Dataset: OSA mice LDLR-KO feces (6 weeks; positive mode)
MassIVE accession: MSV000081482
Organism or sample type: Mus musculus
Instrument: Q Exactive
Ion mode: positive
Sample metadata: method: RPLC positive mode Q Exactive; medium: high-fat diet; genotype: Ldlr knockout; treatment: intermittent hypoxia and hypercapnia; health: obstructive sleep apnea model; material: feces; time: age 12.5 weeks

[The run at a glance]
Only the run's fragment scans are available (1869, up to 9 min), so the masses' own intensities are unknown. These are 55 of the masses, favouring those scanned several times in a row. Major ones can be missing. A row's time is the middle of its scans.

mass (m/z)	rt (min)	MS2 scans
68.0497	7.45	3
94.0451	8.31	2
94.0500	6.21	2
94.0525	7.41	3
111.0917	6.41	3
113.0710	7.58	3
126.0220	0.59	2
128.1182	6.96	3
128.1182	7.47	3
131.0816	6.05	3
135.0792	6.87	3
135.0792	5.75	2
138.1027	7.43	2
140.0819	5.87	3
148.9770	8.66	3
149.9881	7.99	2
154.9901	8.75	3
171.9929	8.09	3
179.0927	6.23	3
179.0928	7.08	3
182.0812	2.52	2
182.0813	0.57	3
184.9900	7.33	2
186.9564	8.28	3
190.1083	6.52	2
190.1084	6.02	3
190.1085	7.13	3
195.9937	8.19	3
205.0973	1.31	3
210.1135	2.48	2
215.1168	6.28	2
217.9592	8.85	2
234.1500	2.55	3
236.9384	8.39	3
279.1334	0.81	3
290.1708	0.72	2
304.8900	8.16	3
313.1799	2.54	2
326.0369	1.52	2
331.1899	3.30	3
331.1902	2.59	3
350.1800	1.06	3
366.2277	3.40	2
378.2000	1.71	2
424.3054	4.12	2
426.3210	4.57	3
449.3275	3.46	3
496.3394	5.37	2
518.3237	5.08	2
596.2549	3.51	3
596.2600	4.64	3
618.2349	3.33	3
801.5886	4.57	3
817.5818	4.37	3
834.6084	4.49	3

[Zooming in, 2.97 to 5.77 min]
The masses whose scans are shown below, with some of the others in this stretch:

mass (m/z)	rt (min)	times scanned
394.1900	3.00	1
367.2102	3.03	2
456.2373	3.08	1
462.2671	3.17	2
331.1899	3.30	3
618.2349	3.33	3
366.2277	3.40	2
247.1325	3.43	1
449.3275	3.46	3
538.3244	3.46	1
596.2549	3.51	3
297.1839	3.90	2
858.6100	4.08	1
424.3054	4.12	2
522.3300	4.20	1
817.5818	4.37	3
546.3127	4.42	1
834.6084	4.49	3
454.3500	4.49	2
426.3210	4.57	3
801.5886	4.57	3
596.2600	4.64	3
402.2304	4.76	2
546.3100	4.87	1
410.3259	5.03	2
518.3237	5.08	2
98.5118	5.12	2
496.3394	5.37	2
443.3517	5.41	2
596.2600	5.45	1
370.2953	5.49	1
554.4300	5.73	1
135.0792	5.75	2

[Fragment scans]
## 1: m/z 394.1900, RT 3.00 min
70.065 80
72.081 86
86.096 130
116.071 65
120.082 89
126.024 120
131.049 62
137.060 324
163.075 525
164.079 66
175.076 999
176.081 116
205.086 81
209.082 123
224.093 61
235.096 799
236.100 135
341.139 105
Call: Small ions: 116.071 C5H10NO2+, 86.096 C5H12N+, 72.081 C4H10N+, 70.065 C4H8N+.

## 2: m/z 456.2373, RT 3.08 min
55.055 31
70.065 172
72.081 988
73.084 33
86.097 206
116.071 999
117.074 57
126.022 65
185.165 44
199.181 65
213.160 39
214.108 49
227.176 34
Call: Small ions: 116.071 C5H10NO2+, 86.097 C5H12N+, 72.081 C4H10N+, 70.065 C4H8N+. Commonly read as 86.097 (leucine or isoleucine immonium), 70.065 (proline immonium), though other structures fit.

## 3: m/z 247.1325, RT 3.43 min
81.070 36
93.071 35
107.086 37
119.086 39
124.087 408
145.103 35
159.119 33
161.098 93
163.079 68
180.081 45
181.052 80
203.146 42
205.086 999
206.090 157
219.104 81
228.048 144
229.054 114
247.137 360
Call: Tentative composition C15H19O3+. This spectrum alone may not be enough to confirm it.
Peaks:
  205.086: C12H13O3+ loss of C3H6

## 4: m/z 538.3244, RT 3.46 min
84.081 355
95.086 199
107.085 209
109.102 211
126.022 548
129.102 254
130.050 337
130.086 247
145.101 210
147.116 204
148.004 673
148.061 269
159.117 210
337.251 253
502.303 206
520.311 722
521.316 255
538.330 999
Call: Losses from the precursor: 2 H2O to 502.303. Small ions: 159.117 C12H15+, 147.116 C11H15+, 145.101 C11H13+, 130.086 C6H12NO2+, 130.050 C5H8NO3+, 129.102 C6H13N2O+, 107.085 C8H11+, 95.086 C7H11+, 84.081 C5H10N+. Commonly read as 84.081 (lysine or pipecolate immonium), though other structures fit.

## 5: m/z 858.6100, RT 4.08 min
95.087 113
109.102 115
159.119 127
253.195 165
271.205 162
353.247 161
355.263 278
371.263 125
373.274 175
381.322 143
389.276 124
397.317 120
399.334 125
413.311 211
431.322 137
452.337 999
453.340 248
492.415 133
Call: Tentative composition C50H84NO10+. Another ion of the same compound would help confirm this.
Peaks:
  253.195: C19H25+
  271.205: C19H27O+
  353.247: C24H33O2+
  355.263: C24H35O2+
  373.274: C24H37O3+
  452.337: C26H46NO5+
  492.415: C31H56O4+•

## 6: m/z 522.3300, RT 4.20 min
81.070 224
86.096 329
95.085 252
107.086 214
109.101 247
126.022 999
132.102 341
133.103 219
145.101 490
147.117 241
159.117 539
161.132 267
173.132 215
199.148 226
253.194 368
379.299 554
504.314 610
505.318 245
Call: Small ions: 173.132 C13H17+, 161.132 C12H17+, 159.117 C12H15+, 147.117 C11H15+, 145.101 C11H13+, 132.102 C6H14NO2+, 109.101 C8H13+, 107.086 C8H11+, 95.085 C7H11+, 86.096 C5H12N+, 81.070 C6H9+.

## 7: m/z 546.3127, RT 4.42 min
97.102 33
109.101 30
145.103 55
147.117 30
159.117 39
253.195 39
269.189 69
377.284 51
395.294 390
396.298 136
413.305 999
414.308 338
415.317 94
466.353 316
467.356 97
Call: Tentative composition C27H48NO8S+. This scan alone may not settle the call.

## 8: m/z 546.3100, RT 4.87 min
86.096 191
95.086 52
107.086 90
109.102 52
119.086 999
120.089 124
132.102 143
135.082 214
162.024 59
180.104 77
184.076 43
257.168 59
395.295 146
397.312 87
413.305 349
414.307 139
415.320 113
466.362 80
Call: Small ions: 132.102 C6H14NO2+, 119.086 C9H11+, 107.086 C8H11+, 95.086 C7H11+, 86.096 C5H12N+.

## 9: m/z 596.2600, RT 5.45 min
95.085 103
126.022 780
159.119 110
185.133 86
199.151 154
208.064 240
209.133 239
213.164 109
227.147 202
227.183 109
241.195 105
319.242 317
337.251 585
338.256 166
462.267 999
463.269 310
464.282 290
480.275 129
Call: [M+H]+ of C26H45NO10S2; a weak lead is 3-Sulfocholyltaurine, CC(CCC(=O)NCCS(=O)(=O)O)C1CCC2C3C(O)CC4CC(OS(=O)(=O)O)CCC4(C)C3CC(O)C12C or something close to it. Likely class: Steroids and steroid derivatives.
Peaks:
  95.085: C7H11+
  126.022: C2H8NO3S+
  185.133: C14H17+
  199.151: C12H23S+
  208.064: C7H14NO4S+
  209.133: C16H17+
  213.164: C16H21+
  227.147: C13H23OS+
  227.183: C14H27S+
  241.195: C18H25+
  319.242: C24H31+
  337.251: C24H33O+
Ranked candidates for C26H45NO10S2 [M+H]+:
  0.40 3-Sulfocholyltaurine, CC(CCC(=O)NCCS(=O)(=O)O)C1CCC2C3C(O)CC4CC(OS(=O)(=O)O)CCC4(C)C3CC(O)C12C
  0.13 CC(CCC(=O)NCCS(=O)(=O)O)C1CCC2C3C(OS(=O)(=O)O)CC4CC(O)CCC4(C)C3CC(O)C12C
  0.06 CC(CCC(=O)NCCS(=O)(=O)O)C1CCC2C3C(OS(=O)(=O)O)C(O)C4CC(O)CCC4(C)C3CCC12C
  0.41 not listed

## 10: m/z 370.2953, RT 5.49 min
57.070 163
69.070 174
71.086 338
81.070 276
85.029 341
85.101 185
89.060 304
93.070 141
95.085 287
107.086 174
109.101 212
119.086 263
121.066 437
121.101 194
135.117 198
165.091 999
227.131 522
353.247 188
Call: Tentative composition C21H40NO4+.
Peaks:
  57.070: C4H9+
  69.070: C5H9+
  71.086: C5H11+
  81.070: C6H9+
  85.029: C4H5O2+
  85.101: C6H13+
  93.070: C7H9+
  95.085: C7H11+
  107.086: C8H11+
  109.101: C8H13+
  119.086: C9H11+
  121.101: C9H13+
  135.117: C10H15+
  165.091: C10H13O2+

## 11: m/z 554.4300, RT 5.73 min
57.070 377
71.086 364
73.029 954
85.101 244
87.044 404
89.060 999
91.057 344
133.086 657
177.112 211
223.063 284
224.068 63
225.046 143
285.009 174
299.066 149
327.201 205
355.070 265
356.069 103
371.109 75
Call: Small ions: 133.086 C6H13O3+, 89.060 C4H9O2+, 87.044 C4H7O2+, 85.101 C6H13+, 73.029 C3H5O2+, 71.086 C5H11+, 57.070 C4H9+. Commonly read as 133.086 (polyethylene glycol unit), 89.060 (polyethylene glycol unit), though other structures fit.

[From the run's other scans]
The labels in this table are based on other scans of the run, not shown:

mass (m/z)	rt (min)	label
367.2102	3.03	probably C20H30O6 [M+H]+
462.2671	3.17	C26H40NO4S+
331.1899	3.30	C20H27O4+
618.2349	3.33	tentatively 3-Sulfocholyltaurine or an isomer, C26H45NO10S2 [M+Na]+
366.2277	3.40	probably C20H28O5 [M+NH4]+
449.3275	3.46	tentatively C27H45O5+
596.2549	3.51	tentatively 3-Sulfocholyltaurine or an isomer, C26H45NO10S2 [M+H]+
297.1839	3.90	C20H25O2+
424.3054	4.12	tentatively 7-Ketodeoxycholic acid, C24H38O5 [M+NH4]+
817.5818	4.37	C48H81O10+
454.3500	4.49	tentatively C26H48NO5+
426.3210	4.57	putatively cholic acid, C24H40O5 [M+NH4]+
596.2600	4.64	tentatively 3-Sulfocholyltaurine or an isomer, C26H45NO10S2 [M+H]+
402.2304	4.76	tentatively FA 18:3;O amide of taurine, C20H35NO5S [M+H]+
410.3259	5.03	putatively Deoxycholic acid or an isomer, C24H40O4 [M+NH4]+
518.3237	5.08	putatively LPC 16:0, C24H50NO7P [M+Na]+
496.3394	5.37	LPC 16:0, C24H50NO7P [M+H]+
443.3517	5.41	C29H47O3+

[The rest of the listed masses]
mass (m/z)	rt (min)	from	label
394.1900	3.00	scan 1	unknown
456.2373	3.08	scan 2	unknown
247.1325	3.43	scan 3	tentatively C15H19O3+
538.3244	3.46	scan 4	unknown
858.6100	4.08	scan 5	tentatively C50H84NO10+
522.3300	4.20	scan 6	unknown
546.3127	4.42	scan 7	tentatively C27H48NO8S+
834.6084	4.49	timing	probably [2M+NH4]+ of the molecule that gives 426.3210 (putatively cholic acid)
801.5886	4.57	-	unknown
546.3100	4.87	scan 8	unknown
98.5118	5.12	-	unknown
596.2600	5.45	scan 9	tentatively 3-Sulfocholyltaurine or an isomer, C26H45NO10S2 [M+H]+
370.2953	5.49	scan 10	tentatively C21H40NO4+
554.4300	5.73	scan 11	unknown
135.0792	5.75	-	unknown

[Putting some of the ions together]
- At 4.57 min, 2 masses probably come from one molecule, putatively cholic acid (C24H40O5): 426.3210 [M+NH4]+ and 834.6084 [2M+NH4]+.